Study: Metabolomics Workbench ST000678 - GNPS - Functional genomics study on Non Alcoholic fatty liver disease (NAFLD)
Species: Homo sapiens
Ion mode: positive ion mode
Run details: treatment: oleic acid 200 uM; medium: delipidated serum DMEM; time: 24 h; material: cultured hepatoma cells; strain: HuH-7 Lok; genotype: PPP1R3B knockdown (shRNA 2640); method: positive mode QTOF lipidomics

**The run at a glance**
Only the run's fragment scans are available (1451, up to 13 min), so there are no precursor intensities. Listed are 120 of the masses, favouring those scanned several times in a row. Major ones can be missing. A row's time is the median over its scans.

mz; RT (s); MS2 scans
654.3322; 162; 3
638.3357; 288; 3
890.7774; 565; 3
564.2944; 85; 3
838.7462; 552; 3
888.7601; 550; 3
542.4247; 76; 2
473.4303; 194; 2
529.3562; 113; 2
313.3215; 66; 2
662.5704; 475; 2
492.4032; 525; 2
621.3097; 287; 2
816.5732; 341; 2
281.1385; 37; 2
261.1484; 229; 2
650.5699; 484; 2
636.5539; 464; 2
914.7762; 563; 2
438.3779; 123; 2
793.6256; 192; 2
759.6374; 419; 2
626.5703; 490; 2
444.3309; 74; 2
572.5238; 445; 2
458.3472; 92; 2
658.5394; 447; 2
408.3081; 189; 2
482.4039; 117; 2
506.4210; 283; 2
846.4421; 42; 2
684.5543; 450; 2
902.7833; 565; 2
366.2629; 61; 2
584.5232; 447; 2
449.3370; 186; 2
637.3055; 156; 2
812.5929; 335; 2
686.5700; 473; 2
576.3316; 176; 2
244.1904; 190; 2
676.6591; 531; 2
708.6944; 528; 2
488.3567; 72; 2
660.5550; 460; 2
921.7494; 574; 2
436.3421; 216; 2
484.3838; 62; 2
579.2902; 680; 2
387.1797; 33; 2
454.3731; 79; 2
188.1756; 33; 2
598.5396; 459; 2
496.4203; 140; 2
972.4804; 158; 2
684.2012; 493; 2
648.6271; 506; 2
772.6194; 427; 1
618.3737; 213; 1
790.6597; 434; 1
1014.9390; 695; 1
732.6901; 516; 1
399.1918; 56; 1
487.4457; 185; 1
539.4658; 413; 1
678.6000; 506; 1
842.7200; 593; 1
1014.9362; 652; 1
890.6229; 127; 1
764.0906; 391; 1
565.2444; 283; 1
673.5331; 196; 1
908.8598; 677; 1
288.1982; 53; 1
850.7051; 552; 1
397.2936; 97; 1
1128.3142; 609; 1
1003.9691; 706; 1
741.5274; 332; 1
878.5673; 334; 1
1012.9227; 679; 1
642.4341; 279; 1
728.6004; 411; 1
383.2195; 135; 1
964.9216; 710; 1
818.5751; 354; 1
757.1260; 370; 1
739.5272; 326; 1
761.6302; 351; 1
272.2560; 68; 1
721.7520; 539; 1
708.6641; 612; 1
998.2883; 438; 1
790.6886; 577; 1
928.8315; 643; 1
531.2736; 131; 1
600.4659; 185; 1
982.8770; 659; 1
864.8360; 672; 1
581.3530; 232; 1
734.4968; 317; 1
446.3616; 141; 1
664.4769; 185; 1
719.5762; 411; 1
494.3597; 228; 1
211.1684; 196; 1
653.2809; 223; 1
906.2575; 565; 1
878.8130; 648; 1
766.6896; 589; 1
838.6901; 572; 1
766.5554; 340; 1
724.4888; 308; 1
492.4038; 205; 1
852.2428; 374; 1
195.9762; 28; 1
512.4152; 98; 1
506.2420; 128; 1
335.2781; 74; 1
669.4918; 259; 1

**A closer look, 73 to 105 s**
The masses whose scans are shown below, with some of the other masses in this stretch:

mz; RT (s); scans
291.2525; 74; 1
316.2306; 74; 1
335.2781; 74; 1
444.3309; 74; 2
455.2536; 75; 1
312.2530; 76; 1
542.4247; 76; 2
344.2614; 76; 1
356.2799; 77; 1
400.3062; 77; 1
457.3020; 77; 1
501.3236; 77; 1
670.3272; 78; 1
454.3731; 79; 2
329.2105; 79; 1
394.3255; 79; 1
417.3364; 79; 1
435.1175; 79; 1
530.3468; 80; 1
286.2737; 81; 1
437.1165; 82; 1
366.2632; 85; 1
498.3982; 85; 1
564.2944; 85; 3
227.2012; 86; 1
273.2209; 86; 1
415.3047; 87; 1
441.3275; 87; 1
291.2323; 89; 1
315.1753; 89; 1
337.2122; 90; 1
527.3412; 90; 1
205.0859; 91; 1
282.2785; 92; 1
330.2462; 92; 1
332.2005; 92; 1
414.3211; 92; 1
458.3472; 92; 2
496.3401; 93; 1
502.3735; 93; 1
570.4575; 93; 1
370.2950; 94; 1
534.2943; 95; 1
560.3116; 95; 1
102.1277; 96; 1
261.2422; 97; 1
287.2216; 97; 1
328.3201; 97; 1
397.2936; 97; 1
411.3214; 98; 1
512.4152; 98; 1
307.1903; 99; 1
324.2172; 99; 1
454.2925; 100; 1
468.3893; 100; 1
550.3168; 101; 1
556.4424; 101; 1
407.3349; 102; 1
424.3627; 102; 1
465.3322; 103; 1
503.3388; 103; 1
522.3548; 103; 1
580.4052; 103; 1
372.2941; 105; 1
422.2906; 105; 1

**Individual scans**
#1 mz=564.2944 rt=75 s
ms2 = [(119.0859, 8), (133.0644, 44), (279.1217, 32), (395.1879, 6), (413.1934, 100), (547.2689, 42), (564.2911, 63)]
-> C33H42NO7+; most likely C33H38O7 as [M+NH4]+. No structure assigned. Confidence 0.77.
Assigned peaks: 564.2911 = precursor; 547.2689 = C33H39O7+ (loss of NH3); 413.1934 = C24H29O6+; 395.1879 = C24H27O5+; 279.1217 = C15H19O5+; 133.0644 = C9H9O+; 119.0859 = C9H11+

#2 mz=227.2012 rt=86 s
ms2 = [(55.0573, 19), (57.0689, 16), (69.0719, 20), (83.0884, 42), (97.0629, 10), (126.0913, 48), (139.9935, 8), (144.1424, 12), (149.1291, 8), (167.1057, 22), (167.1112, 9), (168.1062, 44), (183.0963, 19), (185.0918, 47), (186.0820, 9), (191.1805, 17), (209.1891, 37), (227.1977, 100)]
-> Losses from the precursor: 2 H2O to 191.1805. Low-mass fragments fit 57.0689 C4H9+.

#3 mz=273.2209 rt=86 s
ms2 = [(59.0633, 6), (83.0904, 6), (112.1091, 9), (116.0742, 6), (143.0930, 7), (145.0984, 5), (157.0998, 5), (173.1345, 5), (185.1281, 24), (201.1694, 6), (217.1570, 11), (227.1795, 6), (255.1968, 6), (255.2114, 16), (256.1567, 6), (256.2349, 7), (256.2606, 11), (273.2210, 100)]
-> Composition C19H29O+; not identified further.

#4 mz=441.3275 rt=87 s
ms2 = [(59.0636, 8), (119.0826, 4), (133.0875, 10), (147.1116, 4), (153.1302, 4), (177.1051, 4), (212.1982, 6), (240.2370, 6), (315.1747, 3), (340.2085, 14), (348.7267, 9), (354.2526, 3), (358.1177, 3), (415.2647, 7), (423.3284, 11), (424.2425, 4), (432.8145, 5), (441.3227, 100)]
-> Unknown.

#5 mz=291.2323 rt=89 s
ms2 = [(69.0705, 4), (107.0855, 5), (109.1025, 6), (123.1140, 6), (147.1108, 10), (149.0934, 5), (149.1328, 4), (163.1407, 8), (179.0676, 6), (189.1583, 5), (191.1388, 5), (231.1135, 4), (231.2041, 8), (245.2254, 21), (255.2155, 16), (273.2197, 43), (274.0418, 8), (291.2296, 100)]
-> Composition C19H31O2+; not identified further.

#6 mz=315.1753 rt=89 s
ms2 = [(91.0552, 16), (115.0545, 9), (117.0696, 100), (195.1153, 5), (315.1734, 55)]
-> Ion formula probably C23H23O+. Confidence 0.78.
Assigned peaks: 315.1734 = precursor; 117.0696 = C9H9+; 115.0545 = C9H7+; 91.0552 = C7H7+

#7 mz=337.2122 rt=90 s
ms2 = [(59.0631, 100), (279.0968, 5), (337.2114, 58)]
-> Ion formula probably C18H34KO3+. This ion alone may not settle the call.

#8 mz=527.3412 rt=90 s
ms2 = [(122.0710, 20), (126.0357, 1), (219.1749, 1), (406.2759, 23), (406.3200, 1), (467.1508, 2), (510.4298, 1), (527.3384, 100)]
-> C30H47N4O2S+; most likely C30H47N4O2S as [M]+. No structure assigned. Confidence 0.93. Class: Diazines.
Possible structures for C30H47N4O2S [M]+ (probability): CCCCCC=CCC=CCCCCCCCC(=O)OCCc1sc[n+](Cc2cnc(C)nc2N)c1C (in silico), p=13%; CCCCCC=CCC=CCCCCCCCC(=O)Nc1nc(C)ncc1C[n+]1csc(CCO)c1C (in silico), p=6%; not listed, p=81%
Assigned peaks: 527.3384 = precursor; 406.3200 = C27H40N3+; 219.1749 = C15H23O+; 122.0710 = C6H8N3+

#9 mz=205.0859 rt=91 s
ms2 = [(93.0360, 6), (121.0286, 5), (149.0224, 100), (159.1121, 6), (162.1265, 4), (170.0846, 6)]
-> C12H13O3+; most likely C12H12O3 as [M+H]+. No structure assigned. This scan alone may not settle the call. Confidence 0.75.
Assigned peaks: 149.0224 = C8H5O3+ (loss of C4H8); 121.0286 = C7H5O2+ (loss of C5H8O)

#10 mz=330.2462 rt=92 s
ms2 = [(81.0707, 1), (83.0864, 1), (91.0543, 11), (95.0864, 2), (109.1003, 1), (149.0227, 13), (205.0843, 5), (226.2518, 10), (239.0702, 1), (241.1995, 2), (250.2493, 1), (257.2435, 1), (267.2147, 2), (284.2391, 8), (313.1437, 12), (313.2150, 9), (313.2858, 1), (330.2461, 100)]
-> C18H36NO2S+; most likely C18H35NO2S as [M+H]+. No structure assigned.

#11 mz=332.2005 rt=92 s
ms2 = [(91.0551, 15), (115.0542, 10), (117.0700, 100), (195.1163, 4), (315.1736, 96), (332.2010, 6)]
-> Ion formula probably C23H26NO+. Confidence 0.88.
Assigned peaks: 332.2010 = precursor; 315.1736 = C23H23O+ (loss of NH3); 195.1163 = C15H15+; 117.0700 = C9H9+; 115.0542 = C9H7+; 91.0551 = C7H7+

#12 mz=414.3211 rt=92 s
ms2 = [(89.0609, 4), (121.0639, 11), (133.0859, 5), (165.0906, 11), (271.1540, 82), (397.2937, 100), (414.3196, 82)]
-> C23H44NO5+; most likely C23H40O5 as [M+NH4]+. No structure assigned. Confidence 0.93.
Assigned peaks: 414.3196 = precursor; 397.2937 = C23H41O5+ (loss of NH3); 271.1540 = C14H23O5+; 165.0906 = C10H13O2+; 121.0639 = C8H9O+

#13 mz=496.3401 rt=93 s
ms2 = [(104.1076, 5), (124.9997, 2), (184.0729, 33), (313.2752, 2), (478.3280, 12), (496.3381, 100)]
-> LPC 16:0, C24H50NO7P, [M+H]+; lysophosphatidylcholine by its class-specific fragments.
Assigned peaks: 496.3381 = precursor; 478.3280 = C24H49NO6P+ (loss of H2O); 313.2752 = C19H37O3+; 184.0729 = C5H15NO4P+; 124.9997 = C2H6O4P+; 104.1076 = C5H14NO+

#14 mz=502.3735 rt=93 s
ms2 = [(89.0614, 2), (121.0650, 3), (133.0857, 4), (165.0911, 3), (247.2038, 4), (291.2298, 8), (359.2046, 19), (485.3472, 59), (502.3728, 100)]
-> C27H52NO7+; most likely C27H48O7 as [M+NH4]+. No structure assigned. Confidence 0.90. Class: Benzene and substituted derivatives.
Possible structures for C27H48O7 [M+NH4]+ (probability): CCCCCCC(C)(C)c1ccc(OCCOCCOCCOCCOCCOCCO)cc1, p=13%; CCCCCCCCCc1ccc(OCCOCCOCCOCCOCCOCCO)cc1, p=12%; not listed, p=75%
Assigned peaks: 502.3728 = precursor; 485.3472 = C27H49O7+ (loss of NH3); 359.2046 = C18H31O7+; 165.0911 = C10H13O2+; 121.0650 = C8H9O+

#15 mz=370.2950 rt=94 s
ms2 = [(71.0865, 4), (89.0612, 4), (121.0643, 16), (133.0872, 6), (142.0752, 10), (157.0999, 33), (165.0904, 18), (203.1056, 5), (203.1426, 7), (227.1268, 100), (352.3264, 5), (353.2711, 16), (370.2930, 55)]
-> C21H40NO4+; most likely C21H36O4 as [M+NH4]+. No structure assigned. Confidence 0.99.
Possible structures for C21H36O4 [M+NH4]+ (probability): CCCCCCC(C)(C)c1ccc(OCCOCCOCCO)cc1, p=38%; not listed, p=62%
Assigned peaks: 370.2930 = precursor; 353.2711 = C21H37O4+ (loss of NH3); 227.1268 = C12H19O4+; 203.1426 = C14H19O+; 203.1056 = C13H15O2+; 165.0904 = C10H13O2+; 121.0643 = C8H9O+; 71.0865 = C5H11+

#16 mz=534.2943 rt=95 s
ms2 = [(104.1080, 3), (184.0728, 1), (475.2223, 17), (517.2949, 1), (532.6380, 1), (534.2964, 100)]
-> Comes out with scan 13, and the two masses fit one molecule, C24H50NO7P, as [M+H]+ there and [M+K]+ here. So this ion is probably C24H50KNO7P+.
Assigned peaks: 534.2964 = precursor; 475.2223 = C21H41KO7P+ (loss of C3H9N); 104.1080 = C5H14NO+

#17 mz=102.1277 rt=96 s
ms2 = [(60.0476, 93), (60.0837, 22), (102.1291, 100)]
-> Ion formula probably C6H16N+.

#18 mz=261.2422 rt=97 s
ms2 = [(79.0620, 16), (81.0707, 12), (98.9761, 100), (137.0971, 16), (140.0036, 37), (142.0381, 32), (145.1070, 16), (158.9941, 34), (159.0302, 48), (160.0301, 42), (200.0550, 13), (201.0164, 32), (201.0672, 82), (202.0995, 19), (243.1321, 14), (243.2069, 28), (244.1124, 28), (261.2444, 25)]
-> Ion formula probably C15H33O3+. The call may need more than this one scan. Some main peaks are unassigned, so the spectrum may be mixed.

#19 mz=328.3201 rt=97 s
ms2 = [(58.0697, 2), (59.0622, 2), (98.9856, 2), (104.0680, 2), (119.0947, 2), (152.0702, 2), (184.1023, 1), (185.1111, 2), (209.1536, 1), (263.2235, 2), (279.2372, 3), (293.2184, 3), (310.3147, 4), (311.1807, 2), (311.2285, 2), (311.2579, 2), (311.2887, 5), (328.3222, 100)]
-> Ion formula probably C20H42NO2+.

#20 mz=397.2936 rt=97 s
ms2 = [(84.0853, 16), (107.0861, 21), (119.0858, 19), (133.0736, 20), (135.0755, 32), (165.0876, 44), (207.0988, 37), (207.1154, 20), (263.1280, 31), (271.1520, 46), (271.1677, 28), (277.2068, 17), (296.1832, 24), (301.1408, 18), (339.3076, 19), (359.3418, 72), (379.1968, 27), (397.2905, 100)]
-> Low-mass fragments fit 119.0858 C9H11+, 107.0861 C8H11+.

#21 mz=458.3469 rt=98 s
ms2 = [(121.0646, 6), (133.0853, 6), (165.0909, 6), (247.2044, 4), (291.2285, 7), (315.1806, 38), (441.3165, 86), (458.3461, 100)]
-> Ion formula probably C25H48NO6+. The call may need more than this one scan.

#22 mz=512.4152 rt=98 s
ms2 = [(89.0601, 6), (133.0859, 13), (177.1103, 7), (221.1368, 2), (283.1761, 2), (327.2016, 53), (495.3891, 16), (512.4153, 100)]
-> C26H58NO8+; most likely C26H54O8 as [M+NH4]+. No structure assigned. Confidence 0.97.
Possible structures for C26H54O8 [M+NH4]+ (probability): Dodecylheptaglycol, CCCCCCCCCCCCOCCOCCOCCOCCOCCOCCOCCO, p=18%; CCCCCCCCCCC(C)OCCOCCOCCOCCOCCOCCOCCO (in silico), p=7%; CCCCCCCC(CCCC)OCCOCCOCCOCCOCCOCCOCCO, p=6%; not listed, p=69%
Assigned peaks: 512.4153 = precursor; 495.3891 = C26H55O8+ (loss of NH3); 327.2016 = C14H31O8+; 283.1761 = C12H27O7+; 221.1368 = C10H21O5+; 133.0859 = C6H13O3+; 89.0601 = C4H9O2+

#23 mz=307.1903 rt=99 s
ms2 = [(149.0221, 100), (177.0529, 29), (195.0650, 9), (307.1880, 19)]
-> Ion formula probably C18H27O4+. This ion alone may not settle the call.

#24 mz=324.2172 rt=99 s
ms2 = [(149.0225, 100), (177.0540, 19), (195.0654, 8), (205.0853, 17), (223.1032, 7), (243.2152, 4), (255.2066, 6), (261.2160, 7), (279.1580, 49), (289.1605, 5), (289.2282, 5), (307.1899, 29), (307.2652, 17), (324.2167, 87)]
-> Ion formula probably C18H30NO4+. This scan alone may not settle the call. Confidence 0.89.
Assigned peaks: 324.2167 = precursor; 307.1899 = C18H27O4+ (loss of NH3); 279.1580 = C16H23O4+ (loss of C2H7N); 195.0654 = C10H11O4+; 177.0540 = C10H9O3+; 149.0225 = C8H5O3+

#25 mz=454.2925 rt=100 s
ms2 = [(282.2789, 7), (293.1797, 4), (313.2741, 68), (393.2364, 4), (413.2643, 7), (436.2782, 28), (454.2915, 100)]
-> lysophosphatidylethanolamine; LPE 16:0; C21H44NO7P; [M+H]+.
Assigned peaks: 454.2915 = precursor; 413.2643 = C19H42O7P+ (loss of C2H3N); 313.2741 = C19H37O3+; 282.2789 = C18H36NO+

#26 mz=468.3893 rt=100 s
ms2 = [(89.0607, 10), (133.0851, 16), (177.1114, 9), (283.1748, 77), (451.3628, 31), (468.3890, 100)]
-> C24H54NO7+; most likely C24H50O7 as [M+NH4]+. No structure assigned. Confidence 0.98. Class: Organooxygen compounds.
Possible structures for C24H50O7 [M+NH4]+ (probability): Hexaethylene glycol monododecyl ether, CCCCCCCCCCCCOCCOCCOCCOCCOCCOCCO, p=45%; CCCCCCCCCCC(C)OCCOCCOCCOCCOCCOCCO (in silico), p=4%; CCCCCCCC(CCCC)OCCOCCOCCOCCOCCOCCO, p=3%; not listed, p=48%
Assigned peaks: 468.3890 = precursor; 451.3628 = C24H51O7+ (loss of NH3); 283.1748 = C12H27O7+

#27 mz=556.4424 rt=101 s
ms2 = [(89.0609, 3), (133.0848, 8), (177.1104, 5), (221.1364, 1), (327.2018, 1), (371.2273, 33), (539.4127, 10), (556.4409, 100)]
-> Likely Octaethylene glycol monododecyl ether, CCCCCCCCCCCCOCCOCCOCCOCCOCCOCCOCCOCCO or a close isomer (C28H58O9, [M+NH4]+). Confidence 0.71. Class: Organooxygen compounds.
Assigned peaks: 556.4409 = precursor; 539.4127 = C28H59O9+ (loss of NH3); 371.2273 = C16H35O9+; 327.2018 = C14H31O8+; 133.0848 = C6H13O3+

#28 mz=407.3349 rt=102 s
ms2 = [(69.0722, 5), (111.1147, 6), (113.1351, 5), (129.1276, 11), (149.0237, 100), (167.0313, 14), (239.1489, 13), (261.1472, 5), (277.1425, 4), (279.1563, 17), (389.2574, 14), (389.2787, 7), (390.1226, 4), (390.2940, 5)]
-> Ion formula probably C22H47O6+. This ion alone may not settle the call.

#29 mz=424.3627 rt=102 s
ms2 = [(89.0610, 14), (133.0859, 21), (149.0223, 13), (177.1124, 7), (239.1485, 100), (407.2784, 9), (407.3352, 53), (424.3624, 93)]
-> Likely Laureth-5, CCCCCCCCCCCCOCCOCCOCCOCCOCCO or a close isomer (C22H46O6, [M+NH4]+). Confidence 0.78. Class: Organooxygen compounds.
Assigned peaks: 424.3624 = precursor; 407.3352 = C22H47O6+ (loss of NH3); 239.1485 = C10H23O6+

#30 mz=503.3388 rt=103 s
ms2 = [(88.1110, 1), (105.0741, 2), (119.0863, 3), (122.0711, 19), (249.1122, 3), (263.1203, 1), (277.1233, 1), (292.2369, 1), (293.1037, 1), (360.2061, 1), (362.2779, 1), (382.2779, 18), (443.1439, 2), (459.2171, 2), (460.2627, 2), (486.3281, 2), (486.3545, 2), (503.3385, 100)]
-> Ion formula probably C28H47N4O2S+. This scan alone may not settle the call. Confidence 0.68.
Possible structures for C28H47N4O2S [M]+ (probability): CCCCCCCCCCCCCCCC(=O)OCCc1sc[n+](Cc2cnc(C)nc2N)c1C (in silico), p=10%; CCCCCCCCCCCCCCCC(=O)Nc1nc(C)ncc1C[n+]1csc(CCO)c1C (in silico), p=3%; not listed, p=87%
Assigned peaks: 503.3385 = precursor; 382.2779 = C22H40NO2S+; 362.2779 = C21H36N3O2+; 292.2369 = C17H30N3O+; 263.1203 = C14H19N2OS+; 249.1122 = C15H13N4+; 122.0711 = C6H8N3+; 119.0863 = C9H11+; 105.0741 = C5H13S+; 88.1110 = C5H14N+

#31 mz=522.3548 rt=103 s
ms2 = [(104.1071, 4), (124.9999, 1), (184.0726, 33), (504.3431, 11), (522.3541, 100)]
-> [M+H]+ of LPC 18:1, C26H52NO7P (rule-based lipid annotation). Double-bond position and branching are not determined.
Assigned peaks: 522.3541 = precursor; 504.3431 = C26H51NO6P+ (loss of H2O); 184.0726 = C5H15NO4P+; 124.9999 = C2H6O4P+; 104.1071 = C5H14NO+

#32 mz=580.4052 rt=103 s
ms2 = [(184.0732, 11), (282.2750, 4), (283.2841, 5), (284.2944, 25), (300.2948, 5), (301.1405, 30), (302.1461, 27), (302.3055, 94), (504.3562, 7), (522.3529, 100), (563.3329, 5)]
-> No annotation.

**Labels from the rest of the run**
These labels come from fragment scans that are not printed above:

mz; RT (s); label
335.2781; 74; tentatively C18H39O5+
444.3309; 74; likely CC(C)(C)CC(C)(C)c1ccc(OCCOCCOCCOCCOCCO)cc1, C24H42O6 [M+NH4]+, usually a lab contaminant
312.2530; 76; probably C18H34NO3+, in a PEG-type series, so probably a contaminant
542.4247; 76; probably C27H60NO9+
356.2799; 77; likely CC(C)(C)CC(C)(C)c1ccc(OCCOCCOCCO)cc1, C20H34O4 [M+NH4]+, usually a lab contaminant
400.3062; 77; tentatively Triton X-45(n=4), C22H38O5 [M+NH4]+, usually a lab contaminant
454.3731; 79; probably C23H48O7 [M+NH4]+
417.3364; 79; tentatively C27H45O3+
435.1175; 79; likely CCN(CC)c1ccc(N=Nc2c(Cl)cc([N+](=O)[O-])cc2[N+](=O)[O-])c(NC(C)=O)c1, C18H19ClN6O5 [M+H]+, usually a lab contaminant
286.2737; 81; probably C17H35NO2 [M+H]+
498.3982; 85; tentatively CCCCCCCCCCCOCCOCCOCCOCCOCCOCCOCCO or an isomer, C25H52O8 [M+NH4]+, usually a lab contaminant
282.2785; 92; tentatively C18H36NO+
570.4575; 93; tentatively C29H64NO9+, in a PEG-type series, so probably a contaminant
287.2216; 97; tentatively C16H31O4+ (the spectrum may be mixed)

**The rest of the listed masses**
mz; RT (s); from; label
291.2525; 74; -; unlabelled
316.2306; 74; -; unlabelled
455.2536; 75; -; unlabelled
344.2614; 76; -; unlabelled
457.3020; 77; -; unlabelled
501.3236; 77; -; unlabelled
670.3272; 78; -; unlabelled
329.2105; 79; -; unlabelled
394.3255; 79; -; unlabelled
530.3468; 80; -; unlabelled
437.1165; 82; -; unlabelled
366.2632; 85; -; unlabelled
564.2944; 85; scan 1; probably C33H38O7 [M+NH4]+
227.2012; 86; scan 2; unlabelled
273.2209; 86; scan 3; probably C19H29O+
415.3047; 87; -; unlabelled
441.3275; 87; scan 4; unlabelled
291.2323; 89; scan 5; probably C19H31O2+
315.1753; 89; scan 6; tentatively C23H23O+
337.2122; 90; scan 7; tentatively C18H34KO3+
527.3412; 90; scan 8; probably C30H47N4O2S [M]+
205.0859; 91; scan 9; probably C12H12O3 [M+H]+
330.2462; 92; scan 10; probably C18H35NO2S [M+H]+
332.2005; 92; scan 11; tentatively C23H26NO+
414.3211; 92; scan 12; probably C23H40O5 [M+NH4]+
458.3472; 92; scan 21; tentatively C25H48NO6+
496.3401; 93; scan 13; LPC 16:0, C24H50NO7P [M+H]+
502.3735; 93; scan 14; probably C27H48O7 [M+NH4]+
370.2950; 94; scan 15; probably C21H36O4 [M+NH4]+
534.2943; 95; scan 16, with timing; probably [M+K]+ of the molecule that gives 496.3401 (LPC 16:0)
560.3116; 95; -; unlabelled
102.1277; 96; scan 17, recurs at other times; tentatively C6H16N+ (perhaps background, or a peak's tail)
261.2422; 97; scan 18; tentatively C15H33O3+ (the spectrum may be mixed)
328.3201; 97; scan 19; tentatively C20H42NO2+
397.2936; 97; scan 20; unlabelled
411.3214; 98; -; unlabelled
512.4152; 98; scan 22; probably C26H54O8 [M+NH4]+, in a PEG-type series, so probably a contaminant
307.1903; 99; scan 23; tentatively C18H27O4+
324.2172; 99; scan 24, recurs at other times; tentatively C18H30NO4+ (perhaps background, or a peak's tail)
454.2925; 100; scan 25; LPE 16:0, C21H44NO7P [M+H]+
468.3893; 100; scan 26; probably C24H50O7 [M+NH4]+, in a PEG-type series, so probably a contaminant
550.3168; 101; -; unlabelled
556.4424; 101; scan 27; likely Octaethylene glycol monododecyl ether or an isomer, C28H58O9 [M+NH4]+, usually a lab contaminant
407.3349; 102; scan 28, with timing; probably [M+H]+ of the molecule that gives 424.3627 (likely Laureth-5 or an isomer), usually a lab contaminant
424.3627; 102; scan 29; likely Laureth-5 or an isomer, C22H46O6 [M+NH4]+, usually a lab contaminant
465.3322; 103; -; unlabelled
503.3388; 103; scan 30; tentatively C28H47N4O2S+
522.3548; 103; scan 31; LPC 18:1, C26H52NO7P [M+H]+
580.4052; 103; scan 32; unlabelled
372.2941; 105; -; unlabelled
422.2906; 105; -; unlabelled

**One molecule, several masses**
- At 93 s, 2 masses probably come from one molecule, LPC 16:0 (C24H50NO7P): 496.3401 [M+H]+ and 534.2943 [M+K]+.
- At 102 s, 2 masses probably come from one molecule, likely Laureth-5 or an isomer (C22H46O6), usually a lab contaminant: 424.3627 [M+NH4]+ and 407.3349 [M+H]+.